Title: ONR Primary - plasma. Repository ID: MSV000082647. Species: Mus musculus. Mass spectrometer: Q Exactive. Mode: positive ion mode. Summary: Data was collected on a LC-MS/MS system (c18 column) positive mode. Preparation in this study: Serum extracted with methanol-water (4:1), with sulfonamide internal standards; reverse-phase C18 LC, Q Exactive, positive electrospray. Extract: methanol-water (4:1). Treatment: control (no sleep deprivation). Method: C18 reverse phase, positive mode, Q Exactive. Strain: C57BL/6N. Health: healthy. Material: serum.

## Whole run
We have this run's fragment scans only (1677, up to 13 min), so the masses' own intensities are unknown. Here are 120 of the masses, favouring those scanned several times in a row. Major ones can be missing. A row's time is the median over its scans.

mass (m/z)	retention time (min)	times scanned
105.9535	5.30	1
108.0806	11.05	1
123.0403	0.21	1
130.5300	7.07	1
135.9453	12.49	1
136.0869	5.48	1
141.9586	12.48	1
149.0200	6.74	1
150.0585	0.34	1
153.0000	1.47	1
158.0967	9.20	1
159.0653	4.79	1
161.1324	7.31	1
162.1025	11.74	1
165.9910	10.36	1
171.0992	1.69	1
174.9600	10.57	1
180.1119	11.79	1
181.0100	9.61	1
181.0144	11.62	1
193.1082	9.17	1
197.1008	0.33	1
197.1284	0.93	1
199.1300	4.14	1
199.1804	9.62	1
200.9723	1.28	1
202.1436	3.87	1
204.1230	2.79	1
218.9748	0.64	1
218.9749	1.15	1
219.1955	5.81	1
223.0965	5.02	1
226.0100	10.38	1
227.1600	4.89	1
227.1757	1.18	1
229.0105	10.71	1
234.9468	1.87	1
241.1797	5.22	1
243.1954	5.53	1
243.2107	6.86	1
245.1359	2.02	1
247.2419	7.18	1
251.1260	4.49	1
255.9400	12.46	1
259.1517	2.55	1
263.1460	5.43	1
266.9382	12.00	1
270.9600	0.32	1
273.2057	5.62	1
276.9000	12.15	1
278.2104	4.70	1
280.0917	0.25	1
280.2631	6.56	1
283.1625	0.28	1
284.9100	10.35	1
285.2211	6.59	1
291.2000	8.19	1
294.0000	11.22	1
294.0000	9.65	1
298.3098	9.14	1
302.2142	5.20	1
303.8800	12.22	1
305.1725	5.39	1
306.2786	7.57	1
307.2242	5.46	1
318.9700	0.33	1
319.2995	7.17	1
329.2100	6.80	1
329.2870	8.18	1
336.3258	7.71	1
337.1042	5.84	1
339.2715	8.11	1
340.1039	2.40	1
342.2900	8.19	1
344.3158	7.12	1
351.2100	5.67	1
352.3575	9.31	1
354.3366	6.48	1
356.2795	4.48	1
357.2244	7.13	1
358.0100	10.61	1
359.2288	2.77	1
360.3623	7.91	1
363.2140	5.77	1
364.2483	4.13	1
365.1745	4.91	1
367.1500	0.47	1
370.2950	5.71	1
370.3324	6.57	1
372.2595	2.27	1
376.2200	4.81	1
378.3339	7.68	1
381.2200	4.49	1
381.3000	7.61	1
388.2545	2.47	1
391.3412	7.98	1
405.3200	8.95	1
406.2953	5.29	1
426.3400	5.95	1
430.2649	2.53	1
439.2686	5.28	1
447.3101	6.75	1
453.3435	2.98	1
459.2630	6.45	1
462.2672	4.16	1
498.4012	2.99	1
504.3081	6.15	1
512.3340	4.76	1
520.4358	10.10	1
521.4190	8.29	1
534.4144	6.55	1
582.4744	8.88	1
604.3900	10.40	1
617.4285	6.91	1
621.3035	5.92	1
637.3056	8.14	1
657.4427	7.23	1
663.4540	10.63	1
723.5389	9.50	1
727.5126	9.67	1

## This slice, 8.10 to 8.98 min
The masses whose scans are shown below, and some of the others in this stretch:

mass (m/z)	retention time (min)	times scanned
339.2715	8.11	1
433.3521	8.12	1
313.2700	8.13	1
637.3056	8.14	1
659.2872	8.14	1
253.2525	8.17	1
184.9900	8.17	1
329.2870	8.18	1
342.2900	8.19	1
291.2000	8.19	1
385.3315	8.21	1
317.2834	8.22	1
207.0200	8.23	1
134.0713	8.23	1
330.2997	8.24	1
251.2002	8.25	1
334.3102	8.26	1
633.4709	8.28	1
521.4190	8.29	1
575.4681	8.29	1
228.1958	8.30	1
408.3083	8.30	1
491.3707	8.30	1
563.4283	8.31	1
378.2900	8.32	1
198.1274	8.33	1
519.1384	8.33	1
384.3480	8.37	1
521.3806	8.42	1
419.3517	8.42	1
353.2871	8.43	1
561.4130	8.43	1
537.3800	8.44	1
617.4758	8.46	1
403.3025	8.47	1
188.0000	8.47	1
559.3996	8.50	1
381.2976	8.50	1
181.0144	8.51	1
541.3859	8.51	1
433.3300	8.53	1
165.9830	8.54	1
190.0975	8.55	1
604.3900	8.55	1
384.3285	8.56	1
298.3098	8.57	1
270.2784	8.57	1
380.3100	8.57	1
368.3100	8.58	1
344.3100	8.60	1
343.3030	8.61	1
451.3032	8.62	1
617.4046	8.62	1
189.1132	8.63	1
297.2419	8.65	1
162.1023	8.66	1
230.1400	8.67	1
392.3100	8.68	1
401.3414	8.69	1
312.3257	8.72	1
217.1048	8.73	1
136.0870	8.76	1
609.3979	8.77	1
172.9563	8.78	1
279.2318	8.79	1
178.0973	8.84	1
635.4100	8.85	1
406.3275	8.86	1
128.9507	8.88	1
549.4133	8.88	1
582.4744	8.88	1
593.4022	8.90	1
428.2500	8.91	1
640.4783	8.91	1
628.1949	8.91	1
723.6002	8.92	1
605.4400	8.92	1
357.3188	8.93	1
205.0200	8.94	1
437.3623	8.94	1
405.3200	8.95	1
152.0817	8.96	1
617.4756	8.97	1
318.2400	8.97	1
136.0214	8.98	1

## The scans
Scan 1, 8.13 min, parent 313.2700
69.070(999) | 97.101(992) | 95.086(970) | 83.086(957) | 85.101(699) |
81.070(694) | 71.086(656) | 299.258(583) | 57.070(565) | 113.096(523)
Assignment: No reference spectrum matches. Formula: undetermined. Fragments with one fitting formula: 113.096 C7H13O+, 97.101 C7H13+, 95.086 C7H11+, 85.101 C6H13+, 83.086 C6H11+, 81.070 C6H9+, 71.086 C5H11+, 69.070 C5H9+, 57.070 C4H9+.

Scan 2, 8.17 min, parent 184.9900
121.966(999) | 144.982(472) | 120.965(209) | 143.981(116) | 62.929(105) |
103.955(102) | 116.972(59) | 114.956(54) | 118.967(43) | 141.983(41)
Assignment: Reads as inorganic or metal-containing ion. (p = 0.80)

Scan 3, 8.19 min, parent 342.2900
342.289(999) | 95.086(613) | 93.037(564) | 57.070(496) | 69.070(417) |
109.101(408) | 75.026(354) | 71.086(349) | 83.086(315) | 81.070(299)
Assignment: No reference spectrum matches. Formula: undetermined. Fragments with one fitting formula: 109.101 C8H13+, 95.086 C7H11+, 83.086 C6H11+, 81.070 C6H9+, 71.086 C5H11+, 69.070 C5H9+, 57.070 C4H9+.

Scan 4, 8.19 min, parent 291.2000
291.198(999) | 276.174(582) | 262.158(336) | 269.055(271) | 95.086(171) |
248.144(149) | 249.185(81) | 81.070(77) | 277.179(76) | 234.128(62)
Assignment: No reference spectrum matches. Formula: undetermined. Fragments with one fitting formula: 81.070 C6H9+.

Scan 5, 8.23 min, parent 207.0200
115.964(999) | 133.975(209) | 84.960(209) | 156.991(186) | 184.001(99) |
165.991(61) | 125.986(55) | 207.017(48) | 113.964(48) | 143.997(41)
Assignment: Reads as inorganic or metal-containing ion. (p = 0.80)

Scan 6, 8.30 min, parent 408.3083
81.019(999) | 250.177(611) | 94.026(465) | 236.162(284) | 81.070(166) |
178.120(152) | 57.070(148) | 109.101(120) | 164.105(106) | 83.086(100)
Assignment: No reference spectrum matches. Formula: undetermined. Fragments with one fitting formula: 109.101 C8H13+, 83.086 C6H11+, 81.070 C6H9+, 57.070 C4H9+.

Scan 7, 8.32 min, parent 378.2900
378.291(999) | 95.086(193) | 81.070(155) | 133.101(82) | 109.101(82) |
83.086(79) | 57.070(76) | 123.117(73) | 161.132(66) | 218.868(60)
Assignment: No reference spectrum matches. Ranked ion formulas (unconfirmed): C25H36N3+ 0.29. Fragments with one fitting formula: 161.132 C12H17+, 133.101 C10H13+, 123.117 C9H15+, 109.101 C8H13+, 95.086 C7H11+, 83.086 C6H11+, 81.070 C6H9+, 57.070 C4H9+.

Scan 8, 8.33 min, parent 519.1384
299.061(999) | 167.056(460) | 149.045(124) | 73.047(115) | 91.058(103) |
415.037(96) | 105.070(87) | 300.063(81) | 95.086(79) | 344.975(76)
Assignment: Reads as siloxane background ion. (p = 0.95)

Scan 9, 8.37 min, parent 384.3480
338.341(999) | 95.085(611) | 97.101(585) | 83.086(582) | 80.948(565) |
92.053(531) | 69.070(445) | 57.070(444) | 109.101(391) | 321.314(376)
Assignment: C23H46NO3+; most likely C23H45NO3 as [M+H]+. No structure assigned. (p = 0.78).
Structure candidates for C23H45NO3 [M+H]+, most likely first:
  23-amino-23-oxotricosanoic acid, NC(=O)CCCCCCCCCCCCCCCCCCCCCC(=O)O (14%)
  none of these (86%)
Peak formulas, by exact mass:
  57.070 C4H9+
  69.070 C5H9+
  83.086 C6H11+
  95.085 C7H11+
  97.101 C7H13+
  109.101 C8H13+
  338.341 C22H44NO+ loss of CH2O2

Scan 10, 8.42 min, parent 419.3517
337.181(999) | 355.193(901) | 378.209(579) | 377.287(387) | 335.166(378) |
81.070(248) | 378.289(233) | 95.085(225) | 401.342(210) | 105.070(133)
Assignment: Ion formula C27H47O3+; adduct and structure open. This scan alone may not settle the call. Much of the strong signal is not assigned to this ion.

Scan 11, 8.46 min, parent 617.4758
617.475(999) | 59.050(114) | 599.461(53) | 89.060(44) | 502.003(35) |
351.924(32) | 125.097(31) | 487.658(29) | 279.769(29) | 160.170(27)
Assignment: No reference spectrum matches. Formula: undetermined. Fragments with one fitting formula: 125.097 C8H13O+, 89.060 C4H9O2+, 59.050 C3H7O+.

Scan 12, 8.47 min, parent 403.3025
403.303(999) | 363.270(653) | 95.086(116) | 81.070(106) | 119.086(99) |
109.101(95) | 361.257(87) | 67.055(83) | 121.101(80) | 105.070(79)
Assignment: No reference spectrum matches. Formula: undetermined. Fragments with one fitting formula: 121.101 C9H13+, 119.086 C9H11+, 109.101 C8H13+, 105.070 C8H9+, 95.086 C7H11+, 81.070 C6H9+, 67.055 C5H7+.

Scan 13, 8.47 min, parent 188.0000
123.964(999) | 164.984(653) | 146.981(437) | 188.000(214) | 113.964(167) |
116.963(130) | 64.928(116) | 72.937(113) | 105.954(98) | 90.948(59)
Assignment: Reads as inorganic or metal-containing ion. (p = 0.80)

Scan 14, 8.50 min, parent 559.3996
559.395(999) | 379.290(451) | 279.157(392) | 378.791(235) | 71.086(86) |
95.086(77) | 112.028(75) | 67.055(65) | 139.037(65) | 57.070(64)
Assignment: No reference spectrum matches. Formula: undetermined. Fragments with one fitting formula: 95.086 C7H11+, 71.086 C5H11+, 67.055 C5H7+, 57.070 C4H9+.

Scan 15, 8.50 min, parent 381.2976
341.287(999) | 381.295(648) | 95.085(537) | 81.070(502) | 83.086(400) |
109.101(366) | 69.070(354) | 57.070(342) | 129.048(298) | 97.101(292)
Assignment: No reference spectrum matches. Formula: undetermined. Fragments with one fitting formula: 109.101 C8H13+, 97.101 C7H13+, 95.085 C7H11+, 83.086 C6H11+, 81.070 C6H9+, 69.070 C5H9+, 57.070 C4H9+.

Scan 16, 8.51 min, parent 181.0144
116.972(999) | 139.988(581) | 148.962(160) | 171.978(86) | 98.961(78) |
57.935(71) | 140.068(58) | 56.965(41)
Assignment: Reads as inorganic or metal-containing ion. (p = 0.80)

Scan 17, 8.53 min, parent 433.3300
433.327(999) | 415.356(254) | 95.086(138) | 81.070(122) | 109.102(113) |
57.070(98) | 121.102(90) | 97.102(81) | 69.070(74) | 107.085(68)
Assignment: Tentative composition C25H46NaO4+. This ion alone may not settle the call. (p = 0.79).
Peak formulas, by exact mass:
  57.070 C4H9+
  69.070 C5H9+
  81.070 C6H9+
  95.086 C7H11+
  97.102 C7H13+
  107.085 C8H11+
  109.102 C8H13+
  121.102 C9H13+
  433.327 C25H46NaO4+ (precursor)

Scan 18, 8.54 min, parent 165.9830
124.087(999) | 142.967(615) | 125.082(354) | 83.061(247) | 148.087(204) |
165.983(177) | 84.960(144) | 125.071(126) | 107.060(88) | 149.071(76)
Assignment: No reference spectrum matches. Formula: undetermined.

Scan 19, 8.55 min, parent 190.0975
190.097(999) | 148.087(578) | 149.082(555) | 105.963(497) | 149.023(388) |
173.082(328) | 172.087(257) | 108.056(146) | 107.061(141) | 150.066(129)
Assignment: Tentative composition C10H12N3O+.

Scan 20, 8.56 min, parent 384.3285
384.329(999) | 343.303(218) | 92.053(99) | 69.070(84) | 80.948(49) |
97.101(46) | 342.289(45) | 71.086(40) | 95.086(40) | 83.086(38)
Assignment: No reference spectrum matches. Ranked ion formulas (unconfirmed): C23H46NOS+ 0.29. Fragments with one fitting formula: 97.101 C7H13+, 95.086 C7H11+, 83.086 C6H11+, 71.086 C5H11+, 69.070 C5H9+.

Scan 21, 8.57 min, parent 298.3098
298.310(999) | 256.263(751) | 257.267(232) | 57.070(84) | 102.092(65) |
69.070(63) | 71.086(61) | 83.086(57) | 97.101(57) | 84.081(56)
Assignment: C19H40NO+; most likely C19H39NO as [M+H]+. No structure assigned. (p = 0.86).
Peak formulas, by exact mass:
  57.070 C4H9+
  69.070 C5H9+
  71.086 C5H11+
  83.086 C6H11+
  84.081 C5H10N+
  97.101 C7H13+
  102.092 C5H12NO+
  256.263 C16H34NO+ loss of C3H6
  298.310 C19H40NO+ (precursor)

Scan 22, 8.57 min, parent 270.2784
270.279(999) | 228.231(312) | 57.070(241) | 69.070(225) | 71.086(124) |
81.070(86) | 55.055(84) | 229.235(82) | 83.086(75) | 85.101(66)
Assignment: C17H36NO+; most likely C17H35NO as [M+H]+. No structure assigned. (p = 0.83).
Peak formulas, by exact mass:
  55.055 C4H7+
  57.070 C4H9+
  69.070 C5H9+
  71.086 C5H11+
  81.070 C6H9+
  83.086 C6H11+
  85.101 C6H13+
  228.231 C14H30NO+ loss of C3H6
  270.279 C17H36NO+ (precursor)

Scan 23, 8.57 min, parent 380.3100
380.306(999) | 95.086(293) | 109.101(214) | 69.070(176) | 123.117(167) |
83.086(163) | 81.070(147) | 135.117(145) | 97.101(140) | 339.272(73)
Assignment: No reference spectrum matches. Formula: undetermined. Fragments with one fitting formula: 135.117 C10H15+, 123.117 C9H15+, 109.101 C8H13+, 97.101 C7H13+, 95.086 C7H11+, 83.086 C6H11+, 81.070 C6H9+, 69.070 C5H9+.

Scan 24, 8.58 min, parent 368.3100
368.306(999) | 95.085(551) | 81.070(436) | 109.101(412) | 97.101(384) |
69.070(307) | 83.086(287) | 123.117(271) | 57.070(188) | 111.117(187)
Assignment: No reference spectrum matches. Formula: undetermined. Fragments with one fitting formula: 123.117 C9H15+, 111.117 C8H15+, 109.101 C8H13+, 97.101 C7H13+, 95.085 C7H11+, 83.086 C6H11+, 81.070 C6H9+, 69.070 C5H9+, 57.070 C4H9+.

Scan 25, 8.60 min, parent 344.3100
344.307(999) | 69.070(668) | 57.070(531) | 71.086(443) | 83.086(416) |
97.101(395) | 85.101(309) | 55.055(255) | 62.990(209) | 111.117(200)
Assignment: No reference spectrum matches. Formula: undetermined. Fragments with one fitting formula: 111.117 C8H15+, 97.101 C7H13+, 85.101 C6H13+, 83.086 C6H11+, 71.086 C5H11+, 69.070 C5H9+, 57.070 C4H9+, 55.055 C4H7+.

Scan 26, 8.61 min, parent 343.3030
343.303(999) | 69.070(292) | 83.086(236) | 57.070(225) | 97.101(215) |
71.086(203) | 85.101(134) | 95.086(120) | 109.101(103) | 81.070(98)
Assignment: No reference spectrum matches. Ranked ion formulas (unconfirmed): C21H43OS+ 0.10. Fragments with one fitting formula: 109.101 C8H13+, 97.101 C7H13+, 95.086 C7H11+, 85.101 C6H13+, 83.086 C6H11+, 81.070 C6H9+, 71.086 C5H11+, 69.070 C5H9+, 57.070 C4H9+.

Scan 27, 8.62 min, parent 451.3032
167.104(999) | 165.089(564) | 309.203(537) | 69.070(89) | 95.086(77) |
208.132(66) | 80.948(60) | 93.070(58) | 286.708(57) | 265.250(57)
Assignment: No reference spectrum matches. Ranked ion formulas (unconfirmed): C24H44NaO6+ 0.20. Fragments with one fitting formula: 95.086 C7H11+, 93.070 C7H9+, 69.070 C5H9+.

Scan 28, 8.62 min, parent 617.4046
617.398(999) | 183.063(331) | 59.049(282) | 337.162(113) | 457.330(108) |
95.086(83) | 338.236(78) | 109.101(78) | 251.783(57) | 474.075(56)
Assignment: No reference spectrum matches. Formula: undetermined. Fragments with one fitting formula: 109.101 C8H13+, 95.086 C7H11+, 59.049 C3H7O+.

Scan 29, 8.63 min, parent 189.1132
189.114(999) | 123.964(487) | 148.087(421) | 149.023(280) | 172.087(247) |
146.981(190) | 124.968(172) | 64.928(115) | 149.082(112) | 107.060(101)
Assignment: Ion formula C10H13N4+; adduct and structure open. May be an in-source fragment.

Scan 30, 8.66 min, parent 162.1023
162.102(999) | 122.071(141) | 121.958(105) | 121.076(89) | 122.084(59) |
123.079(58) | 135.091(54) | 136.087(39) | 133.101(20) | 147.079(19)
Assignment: Tentative composition C9H12N3+. (p = 0.67).
Peak formulas, by exact mass:
  121.076 C7H9N2+ loss of C2H3N
  122.071 C6H8N3+ loss of C3H4
  122.084 C7H10N2+•
  123.079 C6H9N3+•
  135.091 C8H11N2+ loss of HCN
  136.087 C7H10N3+ loss of C2H2
  147.079 C8H9N3+•
  162.102 C9H12N3+ (precursor)

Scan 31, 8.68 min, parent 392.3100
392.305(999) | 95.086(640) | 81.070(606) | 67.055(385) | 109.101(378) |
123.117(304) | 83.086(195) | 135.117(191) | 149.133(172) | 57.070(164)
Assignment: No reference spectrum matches. Formula: undetermined. Fragments with one fitting formula: 149.133 C11H17+, 135.117 C10H15+, 123.117 C9H15+, 109.101 C8H13+, 95.086 C7H11+, 83.086 C6H11+, 81.070 C6H9+, 67.055 C5H7+, 57.070 C4H9+.

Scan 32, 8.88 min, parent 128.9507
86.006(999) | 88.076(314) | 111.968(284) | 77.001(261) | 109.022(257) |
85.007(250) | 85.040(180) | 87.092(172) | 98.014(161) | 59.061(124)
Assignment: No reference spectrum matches. Formula: undetermined.

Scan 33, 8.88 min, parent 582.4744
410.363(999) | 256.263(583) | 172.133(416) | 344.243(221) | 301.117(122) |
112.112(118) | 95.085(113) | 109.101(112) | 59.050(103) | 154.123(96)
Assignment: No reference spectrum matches. Ranked ion formulas (unconfirmed): C34H64NO6+ 0.35. Fragments with one fitting formula: 172.133 C9H18NO2+, 154.123 C9H16NO+, 112.112 C7H14N+, 109.101 C8H13+, 95.085 C7H11+, 59.050 C3H7O+.

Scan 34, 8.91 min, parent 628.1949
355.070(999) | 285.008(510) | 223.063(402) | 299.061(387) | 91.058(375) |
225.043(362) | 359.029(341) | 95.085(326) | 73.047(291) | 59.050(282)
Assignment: Reads as siloxane background ion. (p = 0.95)

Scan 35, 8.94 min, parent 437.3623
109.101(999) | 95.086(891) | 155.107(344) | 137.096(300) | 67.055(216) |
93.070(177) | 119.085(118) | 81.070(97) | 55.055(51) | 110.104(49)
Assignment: Ion formula C27H49O4+; adduct and structure open. (p = 1.00). Likely class: Fatty Acyls.
Peak formulas, by exact mass:
  55.055 C4H7+
  67.055 C5H7+
  81.070 C6H9+
  93.070 C7H9+
  95.086 C7H11+
  109.101 C8H13+
  119.085 C9H11+
  137.096 C9H13O+
  155.107 C9H15O2+

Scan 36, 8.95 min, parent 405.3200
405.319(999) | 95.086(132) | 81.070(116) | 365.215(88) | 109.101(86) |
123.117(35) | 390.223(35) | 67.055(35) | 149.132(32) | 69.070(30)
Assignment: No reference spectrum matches. Formula: undetermined. Fragments with one fitting formula: 149.132 C11H17+, 123.117 C9H15+, 109.101 C8H13+, 95.086 C7H11+, 81.070 C6H9+, 69.070 C5H9+, 67.055 C5H7+.

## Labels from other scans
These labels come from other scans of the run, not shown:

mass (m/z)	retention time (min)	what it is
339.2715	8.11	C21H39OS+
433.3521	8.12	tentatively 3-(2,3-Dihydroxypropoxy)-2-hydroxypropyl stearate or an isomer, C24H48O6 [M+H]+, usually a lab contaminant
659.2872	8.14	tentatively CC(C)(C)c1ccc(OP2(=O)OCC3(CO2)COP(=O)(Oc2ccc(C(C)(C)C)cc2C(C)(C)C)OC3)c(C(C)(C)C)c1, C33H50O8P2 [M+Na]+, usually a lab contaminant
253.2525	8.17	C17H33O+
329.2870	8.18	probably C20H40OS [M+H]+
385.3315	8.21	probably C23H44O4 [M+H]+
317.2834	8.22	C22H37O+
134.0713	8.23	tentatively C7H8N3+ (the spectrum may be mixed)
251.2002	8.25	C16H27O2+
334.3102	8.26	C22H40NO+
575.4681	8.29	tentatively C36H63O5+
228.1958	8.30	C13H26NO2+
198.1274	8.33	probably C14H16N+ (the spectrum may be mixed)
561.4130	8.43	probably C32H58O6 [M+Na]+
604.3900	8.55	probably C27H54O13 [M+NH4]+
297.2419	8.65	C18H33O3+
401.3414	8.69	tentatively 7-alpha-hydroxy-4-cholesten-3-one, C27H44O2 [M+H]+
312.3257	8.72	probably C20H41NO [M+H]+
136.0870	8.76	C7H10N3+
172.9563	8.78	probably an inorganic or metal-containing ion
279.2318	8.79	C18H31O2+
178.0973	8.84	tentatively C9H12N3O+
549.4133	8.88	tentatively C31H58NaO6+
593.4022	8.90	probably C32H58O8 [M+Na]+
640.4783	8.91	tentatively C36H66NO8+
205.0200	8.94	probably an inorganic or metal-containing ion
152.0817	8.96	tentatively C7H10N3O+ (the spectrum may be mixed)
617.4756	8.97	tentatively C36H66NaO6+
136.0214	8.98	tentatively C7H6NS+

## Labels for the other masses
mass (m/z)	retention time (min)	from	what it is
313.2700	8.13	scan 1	unknown
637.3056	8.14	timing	probably [M+H]+ of the molecule that gives 659.2872 (C33H50O8P2), usually a lab contaminant
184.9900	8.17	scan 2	probably an inorganic or metal-containing ion
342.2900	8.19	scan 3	unknown
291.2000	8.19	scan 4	unknown
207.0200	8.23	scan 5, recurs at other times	probably an inorganic or metal-containing ion (perhaps background, or a peak's tail)
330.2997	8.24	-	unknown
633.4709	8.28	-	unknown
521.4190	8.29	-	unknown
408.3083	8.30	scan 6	unknown
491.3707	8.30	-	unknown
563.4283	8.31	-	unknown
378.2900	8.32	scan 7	unknown
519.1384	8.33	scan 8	probably a siloxane background ion
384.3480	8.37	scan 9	probably C23H45NO3 [M+H]+
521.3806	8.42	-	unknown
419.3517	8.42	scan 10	probably C27H47O3+ (the spectrum may be mixed)
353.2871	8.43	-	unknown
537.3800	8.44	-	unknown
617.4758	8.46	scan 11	unknown
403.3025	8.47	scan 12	unknown
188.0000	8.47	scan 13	probably an inorganic or metal-containing ion
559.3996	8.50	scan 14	unknown
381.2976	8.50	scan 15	unknown
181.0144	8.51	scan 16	probably an inorganic or metal-containing ion
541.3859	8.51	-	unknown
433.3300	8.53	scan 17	tentatively C25H46NaO4+
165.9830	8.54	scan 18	unknown
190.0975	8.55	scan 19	tentatively C10H12N3O+
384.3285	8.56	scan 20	unknown
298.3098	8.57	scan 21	probably C19H39NO [M+H]+
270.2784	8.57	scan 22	probably C17H35NO [M+H]+
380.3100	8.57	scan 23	unknown
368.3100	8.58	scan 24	unknown
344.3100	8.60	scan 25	unknown
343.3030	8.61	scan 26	unknown
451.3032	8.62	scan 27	unknown
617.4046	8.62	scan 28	unknown
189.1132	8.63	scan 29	probably C10H13N4+
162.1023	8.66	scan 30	tentatively C9H12N3+
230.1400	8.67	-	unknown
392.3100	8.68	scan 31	unknown
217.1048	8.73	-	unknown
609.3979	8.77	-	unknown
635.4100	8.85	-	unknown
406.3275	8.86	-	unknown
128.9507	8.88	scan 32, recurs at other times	unknown (perhaps background, or a peak's tail)
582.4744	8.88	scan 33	unknown
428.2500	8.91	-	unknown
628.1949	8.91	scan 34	probably a siloxane background ion
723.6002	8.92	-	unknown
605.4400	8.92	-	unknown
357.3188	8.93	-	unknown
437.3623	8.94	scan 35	C27H49O4+
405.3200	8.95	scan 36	unknown
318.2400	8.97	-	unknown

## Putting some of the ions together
- At 8.14 min, 2 masses probably come from one molecule, tentatively CC(C)(C)c1ccc(OP2(=O)OCC3(CO2)COP(=O)(Oc2ccc(C(C)(C)C)cc2C(C)(C)C)OC3)c(C(C)(C)C)c1 (C33H50O8P2), usually a lab contaminant: 659.2872 [M+Na]+ and 637.3056 [M+H]+.